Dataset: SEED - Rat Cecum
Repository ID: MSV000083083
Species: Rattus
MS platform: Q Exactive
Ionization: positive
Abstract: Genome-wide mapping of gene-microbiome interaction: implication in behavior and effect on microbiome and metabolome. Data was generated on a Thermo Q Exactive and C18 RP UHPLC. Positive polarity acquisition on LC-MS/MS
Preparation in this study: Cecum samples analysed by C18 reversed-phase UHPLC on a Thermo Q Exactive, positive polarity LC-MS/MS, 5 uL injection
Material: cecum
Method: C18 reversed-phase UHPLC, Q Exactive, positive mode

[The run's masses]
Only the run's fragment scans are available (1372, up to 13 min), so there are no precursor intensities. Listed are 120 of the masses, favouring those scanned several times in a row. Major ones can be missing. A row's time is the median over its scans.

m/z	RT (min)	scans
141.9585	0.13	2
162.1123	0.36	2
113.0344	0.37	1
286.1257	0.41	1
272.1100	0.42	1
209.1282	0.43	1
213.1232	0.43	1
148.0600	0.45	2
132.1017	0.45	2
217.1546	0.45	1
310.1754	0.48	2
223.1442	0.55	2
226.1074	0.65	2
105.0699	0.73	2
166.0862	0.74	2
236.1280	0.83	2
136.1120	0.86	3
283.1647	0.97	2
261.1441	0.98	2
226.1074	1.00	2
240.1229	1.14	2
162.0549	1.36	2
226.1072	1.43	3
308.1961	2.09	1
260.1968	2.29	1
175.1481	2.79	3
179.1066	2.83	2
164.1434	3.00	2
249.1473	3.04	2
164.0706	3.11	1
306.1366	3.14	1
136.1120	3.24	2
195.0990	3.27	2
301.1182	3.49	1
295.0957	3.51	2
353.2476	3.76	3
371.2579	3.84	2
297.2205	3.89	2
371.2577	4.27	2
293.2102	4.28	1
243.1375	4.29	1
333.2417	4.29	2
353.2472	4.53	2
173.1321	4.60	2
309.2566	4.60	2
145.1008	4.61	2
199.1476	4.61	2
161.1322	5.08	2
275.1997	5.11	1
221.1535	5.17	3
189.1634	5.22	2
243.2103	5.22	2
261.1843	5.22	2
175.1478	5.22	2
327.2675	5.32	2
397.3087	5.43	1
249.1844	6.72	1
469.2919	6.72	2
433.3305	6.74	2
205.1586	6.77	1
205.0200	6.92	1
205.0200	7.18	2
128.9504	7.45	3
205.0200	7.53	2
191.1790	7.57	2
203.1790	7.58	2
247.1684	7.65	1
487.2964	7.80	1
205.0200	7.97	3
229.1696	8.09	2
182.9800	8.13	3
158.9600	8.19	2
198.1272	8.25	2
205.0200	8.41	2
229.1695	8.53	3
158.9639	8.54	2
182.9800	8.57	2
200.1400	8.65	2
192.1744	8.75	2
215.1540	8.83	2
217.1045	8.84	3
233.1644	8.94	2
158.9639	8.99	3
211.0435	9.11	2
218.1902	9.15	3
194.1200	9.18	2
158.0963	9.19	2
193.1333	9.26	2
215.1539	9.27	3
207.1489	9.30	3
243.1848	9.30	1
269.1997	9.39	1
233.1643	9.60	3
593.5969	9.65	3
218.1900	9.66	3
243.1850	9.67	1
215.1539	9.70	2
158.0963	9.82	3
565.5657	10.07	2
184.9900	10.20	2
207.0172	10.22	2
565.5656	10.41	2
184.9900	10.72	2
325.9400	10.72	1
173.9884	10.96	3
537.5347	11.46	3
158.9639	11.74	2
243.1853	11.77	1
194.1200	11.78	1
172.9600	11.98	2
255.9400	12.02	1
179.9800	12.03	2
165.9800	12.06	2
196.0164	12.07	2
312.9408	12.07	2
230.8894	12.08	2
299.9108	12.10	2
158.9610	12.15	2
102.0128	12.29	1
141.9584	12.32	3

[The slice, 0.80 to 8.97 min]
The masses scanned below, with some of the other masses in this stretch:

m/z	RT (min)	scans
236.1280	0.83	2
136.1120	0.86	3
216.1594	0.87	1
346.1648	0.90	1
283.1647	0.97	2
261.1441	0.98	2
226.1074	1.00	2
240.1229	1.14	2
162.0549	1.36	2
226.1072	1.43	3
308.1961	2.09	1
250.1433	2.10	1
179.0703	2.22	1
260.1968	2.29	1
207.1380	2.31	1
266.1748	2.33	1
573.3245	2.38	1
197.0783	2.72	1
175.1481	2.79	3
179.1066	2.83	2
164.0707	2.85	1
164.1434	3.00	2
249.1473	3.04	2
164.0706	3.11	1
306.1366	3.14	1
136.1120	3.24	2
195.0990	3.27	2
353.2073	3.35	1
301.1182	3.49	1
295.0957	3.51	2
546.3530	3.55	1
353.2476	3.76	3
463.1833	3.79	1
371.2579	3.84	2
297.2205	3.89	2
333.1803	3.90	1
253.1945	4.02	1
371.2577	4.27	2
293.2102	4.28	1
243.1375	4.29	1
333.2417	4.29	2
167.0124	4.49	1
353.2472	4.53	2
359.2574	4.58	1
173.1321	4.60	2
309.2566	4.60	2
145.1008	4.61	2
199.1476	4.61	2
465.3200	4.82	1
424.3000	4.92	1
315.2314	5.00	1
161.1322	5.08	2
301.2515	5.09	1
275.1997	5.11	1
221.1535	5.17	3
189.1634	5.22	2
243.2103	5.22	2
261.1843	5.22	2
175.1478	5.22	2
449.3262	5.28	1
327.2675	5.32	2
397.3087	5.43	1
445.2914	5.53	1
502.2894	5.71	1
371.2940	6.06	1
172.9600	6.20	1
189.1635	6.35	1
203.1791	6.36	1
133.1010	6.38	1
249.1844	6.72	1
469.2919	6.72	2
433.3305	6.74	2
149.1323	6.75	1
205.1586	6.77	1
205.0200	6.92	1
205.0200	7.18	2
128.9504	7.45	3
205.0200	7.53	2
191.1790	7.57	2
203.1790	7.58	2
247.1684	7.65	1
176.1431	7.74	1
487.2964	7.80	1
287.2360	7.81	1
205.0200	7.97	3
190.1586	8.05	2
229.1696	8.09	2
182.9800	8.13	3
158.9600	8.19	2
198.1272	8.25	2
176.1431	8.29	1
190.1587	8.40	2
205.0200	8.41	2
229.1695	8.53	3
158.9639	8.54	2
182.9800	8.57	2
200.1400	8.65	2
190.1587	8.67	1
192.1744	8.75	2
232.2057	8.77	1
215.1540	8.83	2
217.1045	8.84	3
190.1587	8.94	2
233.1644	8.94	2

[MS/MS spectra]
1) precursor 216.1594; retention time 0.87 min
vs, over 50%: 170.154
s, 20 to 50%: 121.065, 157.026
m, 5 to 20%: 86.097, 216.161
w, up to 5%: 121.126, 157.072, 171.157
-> Likely formula C11H21NO3 ([M+H]+, ion C11H22NO3+). Confidence 0.93.
Peaks:
  86.097 C5H12N+
  121.065 C8H9O+
  170.154 C10H20NO+ (CH2O2 lost)
  216.161 C11H22NO3+ precursor
Candidates for C11H21NO3 [M+H]+, with the chance of each:
  0.23 CCC(C)C(NC(C)CC(C)=O)C(=O)O
  0.11 CC(=O)CC(C)NC(CC(C)C)C(=O)O
  0.66 not listed

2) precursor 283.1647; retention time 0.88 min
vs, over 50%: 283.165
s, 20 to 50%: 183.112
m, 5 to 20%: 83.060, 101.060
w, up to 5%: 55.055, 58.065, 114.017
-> Tentative composition C14H23N2O4+. Confidence 0.62.
Peaks:
  55.055 C4H7+
  58.065 C3H8N+
  83.060 C4H7N2+
  101.060 C5H9O2+
  183.112 C9H15N2O2+
  283.165 C14H23N2O4+ precursor
Candidates for C14H23N2O4 [M]+, with the chance of each:
  0.16 Cc1n(CCCCC(=O)O)cc[n+]1CCCCC(=O)O (in silico)
  0.84 not listed

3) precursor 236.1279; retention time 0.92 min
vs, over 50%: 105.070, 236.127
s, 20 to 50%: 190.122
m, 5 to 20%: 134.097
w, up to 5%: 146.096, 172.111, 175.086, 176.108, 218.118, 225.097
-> Likely formula C13H17NO3 ([M+H]+, ion C13H18NO3+). Confidence 0.83.
Peaks:
  105.070 C8H9+
  134.097 C9H12N+
  190.122 C12H16NO+ (CH2O2 lost)
  218.118 C13H16NO2+ (H2O lost)
  236.127 C13H18NO3+ precursor

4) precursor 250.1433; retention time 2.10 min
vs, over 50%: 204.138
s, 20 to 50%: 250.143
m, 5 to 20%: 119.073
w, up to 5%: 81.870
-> Ion formula C14H20NO3+; adduct and structure open. Confidence 0.97.
Peaks:
  119.073 C8H9N+•
  204.138 C13H18NO+ (CH2O2 lost)
  250.143 C14H20NO3+ precursor

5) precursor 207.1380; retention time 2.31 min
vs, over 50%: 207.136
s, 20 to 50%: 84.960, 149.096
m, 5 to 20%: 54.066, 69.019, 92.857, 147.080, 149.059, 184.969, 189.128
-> Tentative composition C13H19O2+.

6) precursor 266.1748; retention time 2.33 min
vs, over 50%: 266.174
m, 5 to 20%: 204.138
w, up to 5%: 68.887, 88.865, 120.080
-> Likely formula C15H23NO3 ([M+H]+, ion C15H24NO3+). Confidence 0.90.
Peaks:
  120.080 C8H10N+
  204.138 C13H18NO+ (C2H6O2 lost)
  266.174 C15H24NO3+ precursor

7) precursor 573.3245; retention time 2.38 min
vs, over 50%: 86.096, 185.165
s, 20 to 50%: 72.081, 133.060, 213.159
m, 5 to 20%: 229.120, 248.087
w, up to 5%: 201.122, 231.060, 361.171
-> Small ions: 86.096 C5H12N+, 72.081 C4H10N+. Often a marker: 86.096 (leucine or isoleucine immonium); isomers are possible. Formula: undetermined. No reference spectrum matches.

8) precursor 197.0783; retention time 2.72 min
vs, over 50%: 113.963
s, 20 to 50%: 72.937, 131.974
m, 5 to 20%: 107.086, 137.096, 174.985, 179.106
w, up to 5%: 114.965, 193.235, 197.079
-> Likely inorganic or metal-containing ion. Confidence 0.80.

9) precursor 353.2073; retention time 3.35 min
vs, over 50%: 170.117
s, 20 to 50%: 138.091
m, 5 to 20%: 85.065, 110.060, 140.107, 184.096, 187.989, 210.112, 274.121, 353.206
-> Ion formula C21H30NaO3+; adduct and structure open. This ion alone may not settle the call. Some main peaks are unassigned, so the spectrum may be mixed.

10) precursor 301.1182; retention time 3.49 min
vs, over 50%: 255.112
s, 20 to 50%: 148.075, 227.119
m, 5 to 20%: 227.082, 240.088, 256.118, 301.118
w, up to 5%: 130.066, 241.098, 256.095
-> Likely formula C16H16N2O4 ([M+H]+, ion C16H17N2O4+). Confidence 0.81.
Peaks:
  130.066 C9H8N+
  148.075 C9H10NO+
  227.082 C13H11N2O2+ (C3H6O2 lost)
  255.112 C15H15N2O2+ (CH2O2 lost)
  301.118 C16H17N2O4+ precursor
Candidates for C16H16N2O4 [M+H]+, with the chance of each:
  0.05 C=CC1=C(C)C(=CC2=C(C)C(=CCC(=O)O)C(=O)N2)NC1=O (in silico)
  0.05 C=CC1=C(C)C(=O)NC1=CC1=C(C)C(=CCC(=O)O)C(=O)N1 (in silico)
  0.90 not listed

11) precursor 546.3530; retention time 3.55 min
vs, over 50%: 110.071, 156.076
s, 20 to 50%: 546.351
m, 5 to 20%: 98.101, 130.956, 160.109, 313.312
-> Likely formula C30H47N3O6 ([M+H]+, ion C30H48N3O6+). Confidence 0.72.
Peaks:
  110.071 C5H8N3+
  156.076 C6H10N3O2+
  546.351 C30H48N3O6+ precursor
Candidates for C30H47N3O6 [M+H]+, with the chance of each:
  0.16 His-CA, CC(CCC(=O)NC(Cc1cnc[nH]1)C(=O)O)C1CCC2C3C(O)CC4CC(O)CCC4(C)C3CC(O)C12C
  0.11 His-bMCA, CC(CCC(=O)NC(Cc1cnc[nH]1)C(=O)O)C1CCC2C3C(O)C(O)C4CC(O)CCC4(C)C3CCC12C (in silico)
  0.05 CC(CCC(=O)c1ncc(CC(N)C(=O)O)[nH]1)C1CCC2C3C(O)CC4CC(O)CCC4(C)C3CC(O)C12C
  0.68 not listed

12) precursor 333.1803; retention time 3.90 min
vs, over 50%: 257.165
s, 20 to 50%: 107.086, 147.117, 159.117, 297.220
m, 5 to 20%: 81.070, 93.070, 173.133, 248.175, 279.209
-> Tentative composition C18H25N2O4+. This scan alone may not settle the call. Confidence 0.75.
Peaks:
  81.070 C6H9+
  93.070 C7H9+
  107.086 C8H11+
  147.117 C11H15+
  159.117 C12H15+
  257.165 C16H21N2O+ (C2H4O3 lost)

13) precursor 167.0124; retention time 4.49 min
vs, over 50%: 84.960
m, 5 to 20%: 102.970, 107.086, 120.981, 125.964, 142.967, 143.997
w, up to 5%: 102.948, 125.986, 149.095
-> Likely inorganic or metal-containing ion. Confidence 0.80.

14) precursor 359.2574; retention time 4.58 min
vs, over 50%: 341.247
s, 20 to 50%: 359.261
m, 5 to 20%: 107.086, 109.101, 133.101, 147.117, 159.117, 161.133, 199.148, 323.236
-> Likely Norcholic acid, CC(CC(=O)O)C1CCC2C3C(O)CC4CC(O)CCC4(C)C3CC(O)C12C (C23H38O5, [M+H-2H2O]+). Confidence 0.75.
Peaks:
  107.086 C8H11+
  109.101 C8H13+
  133.101 C10H13+
  147.117 C11H15+
  159.117 C12H15+
  161.133 C12H17+
  199.148 C15H19+
  323.236 C23H31O+ (2 H2O lost)
  341.247 C23H33O2+ (H2O lost)
  359.261 C23H35O3+ precursor
Candidates for C23H38O5 [M+H-2H2O]+, with the chance of each:
  0.75 Norcholic acid, CC(CC(=O)O)C1CCC2C3C(O)CC4CC(O)CCC4(C)C3CC(O)C12C
  0.05 Noravicholic acid, CC(CC(=O)O)C1C(O)CC2C3C(O)CC4CC(O)CCC4(C)C3CCC21C
  0.20 not listed

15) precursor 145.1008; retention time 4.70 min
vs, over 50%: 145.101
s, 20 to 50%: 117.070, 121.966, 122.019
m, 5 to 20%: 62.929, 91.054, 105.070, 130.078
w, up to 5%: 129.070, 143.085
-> Ion formula C11H13+; adduct and structure open. This scan alone may not settle the call.

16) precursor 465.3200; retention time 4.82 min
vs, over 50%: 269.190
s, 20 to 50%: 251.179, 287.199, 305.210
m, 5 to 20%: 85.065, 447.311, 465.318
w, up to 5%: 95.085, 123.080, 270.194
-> Likely formula C27H44O6 ([M+H]+, ion C27H45O6+). Some main peaks are unassigned, so the spectrum may be mixed.

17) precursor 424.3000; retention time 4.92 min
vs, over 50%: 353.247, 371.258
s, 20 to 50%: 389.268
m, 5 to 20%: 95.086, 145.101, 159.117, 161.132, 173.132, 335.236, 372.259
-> Small ions: 173.132 C13H17+, 161.132 C12H17+, 159.117 C12H15+, 145.101 C11H13+, 95.086 C7H11+. Formula: undetermined. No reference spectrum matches.

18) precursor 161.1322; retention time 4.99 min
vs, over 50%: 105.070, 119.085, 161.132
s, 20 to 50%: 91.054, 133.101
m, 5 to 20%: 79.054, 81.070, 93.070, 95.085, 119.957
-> Ion formula C12H17+; adduct and structure open. Confidence 0.99.
Peaks:
  79.054 C6H7+ (C6H10 lost)
  81.070 C6H9+ (C6H8 lost)
  91.054 C7H7+ (C5H10 lost)
  93.070 C7H9+ (C5H8 lost)
  95.085 C7H11+ (C5H6 lost)
  105.070 C8H9+ (C4H8 lost)
  119.085 C9H11+ (C3H6 lost)
  133.101 C10H13+ (C2H4 lost)
  161.132 C12H17+ precursor

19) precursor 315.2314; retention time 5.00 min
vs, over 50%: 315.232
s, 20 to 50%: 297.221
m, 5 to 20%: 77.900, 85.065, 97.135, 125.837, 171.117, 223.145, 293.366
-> Ion formula C21H31O2+; adduct and structure open. Confidence 0.97.
Peaks:
  85.065 C5H9O+
  171.117 C13H15+
  297.221 C21H29O+ (H2O lost)
  315.232 C21H31O2+ precursor
Candidates for C21H30O2 [M+H]+, with the chance of each:
  0.16 Progesterone, CC(=O)C1CCC2C3CC=C4CC(=O)CCC4(C)C3CCC12C
  0.11 CC(=O)C1CCC2C3CCC4(C)CC(=O)CCC4=C3CCC12C
  0.05 5beta-pregn-11-ene-3,20-dione, CC(=O)C1CCC2C3CCC4CC(=O)CCC4(C)C3C=CC12C
  0.68 not listed

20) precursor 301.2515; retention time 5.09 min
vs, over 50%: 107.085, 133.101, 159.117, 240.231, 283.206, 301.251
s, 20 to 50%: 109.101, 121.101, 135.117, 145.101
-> Tentative composition C21H33O+. Confidence 0.87.
Peaks:
  107.085 C8H11+
  109.101 C8H13+
  121.101 C9H13+
  133.101 C10H13+
  135.117 C10H15+
  145.101 C11H13+
  159.117 C12H15+
  301.251 C21H33O+ precursor
Candidates for C21H32O [M+H]+, with the chance of each:
  0.27 Allylestrenol, C=CCC1(O)CCC2C3CCC4=CCCCC4C3CCC21C
  0.10 5alpha-Pregn-2-en-20-one, CC(=O)C1CCC2C3CCC4CC=CCC4(C)C3CCC12C
  0.09 CC1CCC2(C)C(=CCC3C4CC(C)C(=O)C4(C)CCC32)C1
  0.03 C=CC(=C)CCC1C(=C)CCC2C(C)(C(C)=O)CCCC12C
  0.51 not listed

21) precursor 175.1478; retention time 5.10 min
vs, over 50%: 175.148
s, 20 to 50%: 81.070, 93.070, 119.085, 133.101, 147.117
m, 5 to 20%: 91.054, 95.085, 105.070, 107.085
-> Ion formula C13H19+; adduct and structure open. Confidence 1.00.
Peaks:
  81.070 C6H9+ (C7H10 lost)
  91.054 C7H7+ (C6H12 lost)
  93.070 C7H9+ (C6H10 lost)
  95.085 C7H11+ (C6H8 lost)
  105.070 C8H9+ (C5H10 lost)
  107.085 C8H11+ (C5H8 lost)
  119.085 C9H11+ (C4H8 lost)
  133.101 C10H13+ (C3H6 lost)
  147.117 C11H15+ (C2H4 lost)
  175.148 C13H19+ precursor

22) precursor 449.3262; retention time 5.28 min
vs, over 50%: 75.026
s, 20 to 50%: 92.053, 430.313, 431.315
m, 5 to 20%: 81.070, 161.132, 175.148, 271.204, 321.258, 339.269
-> Ion formula C27H45O5+; adduct and structure open. This scan alone may not settle the call. Some main peaks are unassigned, so the spectrum may be mixed.

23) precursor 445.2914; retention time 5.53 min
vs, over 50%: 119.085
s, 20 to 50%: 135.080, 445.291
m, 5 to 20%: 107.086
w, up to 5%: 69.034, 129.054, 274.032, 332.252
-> Small ions: 119.085 C9H11+, 107.086 C8H11+. Formula candidates: C25H42NaO5+ 0.33; C22H41N2O7+ 0.10. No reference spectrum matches.

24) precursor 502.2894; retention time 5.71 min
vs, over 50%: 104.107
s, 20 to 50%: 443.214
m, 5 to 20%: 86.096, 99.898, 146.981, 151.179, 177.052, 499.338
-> Likely formula C23H46NO7P ([M+Na]+, ion C23H46NNaO7P+). Confidence 0.97.
Peaks:
  86.096 C5H12N+
  104.107 C5H14NO+
  146.981 C2H5NaO4P+

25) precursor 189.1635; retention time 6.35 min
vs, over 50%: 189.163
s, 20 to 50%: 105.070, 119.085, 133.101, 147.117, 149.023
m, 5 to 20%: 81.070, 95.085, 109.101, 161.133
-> Ion formula C14H21+; adduct and structure open. Confidence 1.00.
Peaks:
  81.070 C6H9+
  95.085 C7H11+ (C7H10 lost)
  105.070 C8H9+ (C6H12 lost)
  109.101 C8H13+ (C6H8 lost)
  119.085 C9H11+ (C5H10 lost)
  133.101 C10H13+ (C4H8 lost)
  147.117 C11H15+ (C3H6 lost)
  161.133 C12H17+ (C2H4 lost)
  189.163 C14H21+ precursor
Candidates for C14H22O [M+H-H2O]+, with the chance of each:
  0.09 C=C(C)C1CCC2(C)CCC(O)C=C2C1
  0.03 CC1(O)CCC2C=CCC3C(C21)C3(C)C (in silico)
  0.03 CC1=CC2(C=CC(C)O2)C(C(C)C)CC1
  0.85 not listed

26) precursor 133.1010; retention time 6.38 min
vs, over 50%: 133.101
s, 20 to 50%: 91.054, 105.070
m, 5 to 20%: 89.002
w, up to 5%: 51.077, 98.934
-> Ion formula C10H13+; adduct and structure open. Confidence 1.00.
Peaks:
  91.054 C7H7+ (C3H6 lost)
  105.070 C8H9+ (C2H4 lost)
  133.101 C10H13+ precursor

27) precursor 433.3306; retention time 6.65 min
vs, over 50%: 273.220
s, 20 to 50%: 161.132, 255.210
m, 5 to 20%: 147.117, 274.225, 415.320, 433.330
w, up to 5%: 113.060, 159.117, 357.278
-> Ion formula C27H45O4+; adduct and structure open. Confidence 1.00.
Peaks:
  113.060 C6H9O2+
  147.117 C11H15+
  161.132 C12H17+
  255.210 C19H27+
  273.220 C19H29O+
  357.278 C24H37O2+ (C3H8O2 lost)
  415.320 C27H43O3+ (H2O lost)
  433.330 C27H45O4+ precursor

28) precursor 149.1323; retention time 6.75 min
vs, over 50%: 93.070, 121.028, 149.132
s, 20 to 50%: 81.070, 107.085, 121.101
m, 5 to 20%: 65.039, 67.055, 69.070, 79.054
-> Ion formula C11H17+; adduct and structure open. Confidence 1.00.
Peaks:
  65.039 C5H5+ (C6H12 lost)
  67.055 C5H7+ (C6H10 lost)
  69.070 C5H9+ (C6H8 lost)
  79.054 C6H7+ (C5H10 lost)
  81.070 C6H9+ (C5H8 lost)
  93.070 C7H9+ (C4H8 lost)
  107.085 C8H11+ (C3H6 lost)
  121.101 C9H13+ (C2H4 lost)
  149.132 C11H17+ precursor

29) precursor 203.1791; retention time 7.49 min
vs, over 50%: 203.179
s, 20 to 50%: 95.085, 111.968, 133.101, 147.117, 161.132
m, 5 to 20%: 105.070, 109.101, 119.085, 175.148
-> Ion formula C15H23+; adduct and structure open. Confidence 1.00.
Peaks:
  95.085 C7H11+
  105.070 C8H9+ (C7H14 lost)
  109.101 C8H13+ (C7H10 lost)
  119.085 C9H11+ (C6H12 lost)
  133.101 C10H13+ (C5H10 lost)
  147.117 C11H15+ (C4H8 lost)
  161.132 C12H17+ (C3H6 lost)
  175.148 C13H19+ (C2H4 lost)
  203.179 C15H23+ precursor

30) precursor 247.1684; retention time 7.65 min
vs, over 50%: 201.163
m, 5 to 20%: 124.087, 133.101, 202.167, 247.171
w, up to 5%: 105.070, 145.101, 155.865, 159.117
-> Likely formula C16H22O2 ([M+H]+, ion C16H23O2+). Confidence 0.92.
Peaks:
  133.101 C10H13+
  145.101 C11H13+
  159.117 C12H15+ (C4H8O2 lost)
  201.163 C15H21+ (CH2O2 lost)
  247.171 C16H23O2+ precursor
Candidates for C16H22O2 [M+H]+, with the chance of each:
  0.12 2-[4-[(1R,2R)-2-methylcyclohexyl]phenyl]propanoic acid, CC(C(=O)O)c1ccc(C2CCCCC2C)cc1
  0.88 not listed

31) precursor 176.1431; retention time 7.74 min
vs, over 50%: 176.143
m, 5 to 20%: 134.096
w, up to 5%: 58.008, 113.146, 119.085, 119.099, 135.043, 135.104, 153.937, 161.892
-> Ion formula C12H18N+; adduct and structure open. Confidence 0.99.
Peaks:
  119.085 C9H11+ (C3H7N lost)
  134.096 C9H12N+ (C3H6 lost)
  135.104 C9H13N+•
  176.143 C12H18N+ precursor

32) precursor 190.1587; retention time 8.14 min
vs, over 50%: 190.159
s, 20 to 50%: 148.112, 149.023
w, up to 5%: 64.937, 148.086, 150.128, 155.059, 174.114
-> Ion formula C13H20N+; adduct and structure open. Confidence 1.00.
Peaks:
  148.112 C10H14N+ (C3H6 lost)
  150.128 C10H16N+ (C3H4 lost)
  190.159 C13H20N+ precursor
Candidates for C13H19N [M+H]+, with the chance of each:
  0.04 3,3-dimethyl-6-propan-2-yl-1,2-dihydroindole, CC(C)c1ccc2c(c1)NCC2(C)C
  0.04 2-methyl-8-propan-2-yl-1,2,3,4-tetrahydroquinoline, CC1CCc2cccc(C(C)C)c2N1
  0.04 3,3-dimethyl-7-propan-2-yl-1,2-dihydroindole, CC(C)c1cccc2c1NCC2(C)C
  0.88 not listed

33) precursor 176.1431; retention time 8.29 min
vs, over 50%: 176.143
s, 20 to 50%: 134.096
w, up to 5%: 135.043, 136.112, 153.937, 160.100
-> Ion formula C12H18N+; adduct and structure open. Confidence 0.94.
Peaks:
  134.096 C9H12N+ (C3H6 lost)
  136.112 C9H14N+ (C3H4 lost)
  176.143 C12H18N+ precursor

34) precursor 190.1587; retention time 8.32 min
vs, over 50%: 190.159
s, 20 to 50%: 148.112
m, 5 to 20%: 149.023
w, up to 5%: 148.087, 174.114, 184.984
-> Ion formula C13H20N+; adduct and structure open. Confidence 1.00.
Peaks:
  148.112 C10H14N+ (C3H6 lost)
  190.159 C13H20N+ precursor
Candidates for C13H19N [M+H]+, with the chance of each:
  0.04 3,3-dimethyl-6-propan-2-yl-1,2-dihydroindole, CC(C)c1ccc2c(c1)NCC2(C)C
  0.04 2-methyl-8-propan-2-yl-1,2,3,4-tetrahydroquinoline, CC1CCc2cccc(C(C)C)c2N1
  0.04 3,3-dimethyl-7-propan-2-yl-1,2-dihydroindole, CC(C)c1cccc2c1NCC2(C)C
  0.88 not listed

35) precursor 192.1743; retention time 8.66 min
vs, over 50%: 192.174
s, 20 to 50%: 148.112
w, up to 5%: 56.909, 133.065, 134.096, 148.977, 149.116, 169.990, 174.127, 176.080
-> Ion formula C13H22N+; adduct and structure open. Confidence 1.00.
Peaks:
  134.096 C9H12N+ (C4H10 lost)
  148.112 C10H14N+ (C3H8 lost)
  192.174 C13H22N+ precursor

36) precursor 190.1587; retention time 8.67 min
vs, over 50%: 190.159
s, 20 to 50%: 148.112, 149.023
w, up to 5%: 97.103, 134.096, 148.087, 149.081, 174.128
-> Ion formula C13H20N+; adduct and structure open. Confidence 1.00.
Peaks:
  134.096 C9H12N+ (C4H8 lost)
  148.112 C10H14N+ (C3H6 lost)
  174.128 C12H16N+ (CH4 lost)
  190.159 C13H20N+ precursor
Candidates for C13H19N [M+H]+, with the chance of each:
  0.04 3,3-dimethyl-6-propan-2-yl-1,2-dihydroindole, CC(C)c1ccc2c(c1)NCC2(C)C
  0.04 2-methyl-8-propan-2-yl-1,2,3,4-tetrahydroquinoline, CC1CCc2cccc(C(C)C)c2N1
  0.04 3,3-dimethyl-7-propan-2-yl-1,2-dihydroindole, CC(C)c1cccc2c1NCC2(C)C
  0.88 not listed

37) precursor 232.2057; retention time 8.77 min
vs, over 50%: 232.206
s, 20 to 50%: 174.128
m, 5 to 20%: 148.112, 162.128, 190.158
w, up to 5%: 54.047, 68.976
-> Likely formula C16H25N ([M+H]+, ion C16H26N+). Confidence 0.87.
Peaks:
  148.112 C10H14N+ (C6H12 lost)
  162.128 C11H16N+ (C5H10 lost)
  174.128 C12H16N+ (C4H10 lost)
  190.158 C13H20N+ (C3H6 lost)
  232.206 C16H26N+ precursor

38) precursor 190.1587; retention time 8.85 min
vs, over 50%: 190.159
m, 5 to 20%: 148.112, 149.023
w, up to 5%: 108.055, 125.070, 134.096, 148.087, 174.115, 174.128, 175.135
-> Ion formula C13H20N+; adduct and structure open. Confidence 1.00.
Peaks:
  134.096 C9H12N+ (C4H8 lost)
  148.112 C10H14N+ (C3H6 lost)
  174.128 C12H16N+ (CH4 lost)
  190.159 C13H20N+ precursor

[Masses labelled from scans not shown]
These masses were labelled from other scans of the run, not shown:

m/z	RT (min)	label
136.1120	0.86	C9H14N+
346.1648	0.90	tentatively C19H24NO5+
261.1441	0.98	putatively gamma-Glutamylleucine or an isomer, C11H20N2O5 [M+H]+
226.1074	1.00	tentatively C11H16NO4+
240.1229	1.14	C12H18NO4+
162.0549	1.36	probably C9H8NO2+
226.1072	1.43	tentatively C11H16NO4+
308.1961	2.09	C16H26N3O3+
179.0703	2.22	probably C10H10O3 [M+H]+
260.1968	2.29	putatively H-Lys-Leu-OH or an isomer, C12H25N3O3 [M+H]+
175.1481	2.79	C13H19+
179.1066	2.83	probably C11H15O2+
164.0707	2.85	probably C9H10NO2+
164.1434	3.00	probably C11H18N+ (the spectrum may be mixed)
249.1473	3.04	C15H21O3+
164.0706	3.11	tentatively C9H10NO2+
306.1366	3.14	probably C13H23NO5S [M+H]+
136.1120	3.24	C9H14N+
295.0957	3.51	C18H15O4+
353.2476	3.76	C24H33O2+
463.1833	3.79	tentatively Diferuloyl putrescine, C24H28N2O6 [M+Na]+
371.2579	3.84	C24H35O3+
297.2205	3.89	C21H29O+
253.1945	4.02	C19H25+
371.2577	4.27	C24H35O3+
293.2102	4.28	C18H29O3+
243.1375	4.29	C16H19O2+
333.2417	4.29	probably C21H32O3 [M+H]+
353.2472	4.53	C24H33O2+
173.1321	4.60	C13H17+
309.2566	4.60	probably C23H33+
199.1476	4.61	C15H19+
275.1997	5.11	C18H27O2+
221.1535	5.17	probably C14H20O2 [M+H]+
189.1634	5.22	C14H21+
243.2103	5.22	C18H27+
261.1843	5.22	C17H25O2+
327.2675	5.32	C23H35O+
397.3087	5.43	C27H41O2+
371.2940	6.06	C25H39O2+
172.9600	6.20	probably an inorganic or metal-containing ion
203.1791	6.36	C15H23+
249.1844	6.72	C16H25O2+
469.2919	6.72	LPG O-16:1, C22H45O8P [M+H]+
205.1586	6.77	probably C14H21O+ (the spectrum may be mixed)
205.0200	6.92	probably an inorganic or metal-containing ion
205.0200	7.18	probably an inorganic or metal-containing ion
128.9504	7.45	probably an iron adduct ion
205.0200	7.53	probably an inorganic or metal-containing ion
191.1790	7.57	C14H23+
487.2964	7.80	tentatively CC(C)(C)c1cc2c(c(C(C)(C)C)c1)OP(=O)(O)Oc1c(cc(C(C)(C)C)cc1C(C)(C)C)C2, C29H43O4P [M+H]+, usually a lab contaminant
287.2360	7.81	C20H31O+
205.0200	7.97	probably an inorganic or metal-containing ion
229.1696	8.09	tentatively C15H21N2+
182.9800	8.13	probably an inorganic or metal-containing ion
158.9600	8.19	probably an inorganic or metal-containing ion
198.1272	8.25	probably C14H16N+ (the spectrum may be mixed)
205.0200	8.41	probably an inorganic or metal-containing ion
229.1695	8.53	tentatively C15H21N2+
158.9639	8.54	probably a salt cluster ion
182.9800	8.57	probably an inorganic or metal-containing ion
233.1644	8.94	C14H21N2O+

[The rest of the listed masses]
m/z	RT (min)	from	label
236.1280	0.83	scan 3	probably C13H17NO3 [M+H]+
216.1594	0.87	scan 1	probably C11H21NO3 [M+H]+
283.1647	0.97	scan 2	tentatively C14H23N2O4+
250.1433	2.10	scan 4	C14H20NO3+
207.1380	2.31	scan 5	tentatively C13H19O2+
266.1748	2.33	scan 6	probably C15H23NO3 [M+H]+
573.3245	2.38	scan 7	unlabelled
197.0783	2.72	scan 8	probably an inorganic or metal-containing ion
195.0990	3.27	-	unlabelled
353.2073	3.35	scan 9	probably C21H30NaO3+ (the spectrum may be mixed)
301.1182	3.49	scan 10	probably C16H16N2O4 [M+H]+
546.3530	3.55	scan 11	probably C30H47N3O6 [M+H]+
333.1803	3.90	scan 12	tentatively C18H25N2O4+
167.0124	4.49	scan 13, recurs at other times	probably an inorganic or metal-containing ion (perhaps background, or a peak's tail)
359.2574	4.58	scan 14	likely Norcholic acid, C23H38O5 [M+H-2H2O]+
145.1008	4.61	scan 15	probably C11H13+
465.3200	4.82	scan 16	probably C27H44O6 [M+H]+ (the spectrum may be mixed)
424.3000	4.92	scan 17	unlabelled
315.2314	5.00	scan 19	C21H31O2+
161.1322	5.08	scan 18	C12H17+
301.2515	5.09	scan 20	tentatively C21H33O+
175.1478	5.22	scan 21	C13H19+
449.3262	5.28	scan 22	probably C27H45O5+ (the spectrum may be mixed)
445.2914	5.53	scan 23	unlabelled
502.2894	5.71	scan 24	probably C23H46NO7P [M+Na]+
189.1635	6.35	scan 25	C14H21+
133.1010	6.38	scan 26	C10H13+
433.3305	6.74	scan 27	C27H45O4+
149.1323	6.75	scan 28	C11H17+
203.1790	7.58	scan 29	C15H23+
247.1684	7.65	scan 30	probably C16H22O2 [M+H]+
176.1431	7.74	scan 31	C12H18N+
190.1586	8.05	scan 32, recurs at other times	C13H20N+ (perhaps background, or a peak's tail)
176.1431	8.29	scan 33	C12H18N+
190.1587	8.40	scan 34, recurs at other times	C13H20N+ (perhaps background, or a peak's tail)
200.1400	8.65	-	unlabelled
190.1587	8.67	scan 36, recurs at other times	C13H20N+ (perhaps background, or a peak's tail)
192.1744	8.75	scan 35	C13H22N+
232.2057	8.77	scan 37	probably C16H25N [M+H]+
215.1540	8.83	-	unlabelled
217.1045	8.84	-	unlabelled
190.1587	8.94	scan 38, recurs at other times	C13H20N+ (perhaps background, or a peak's tail)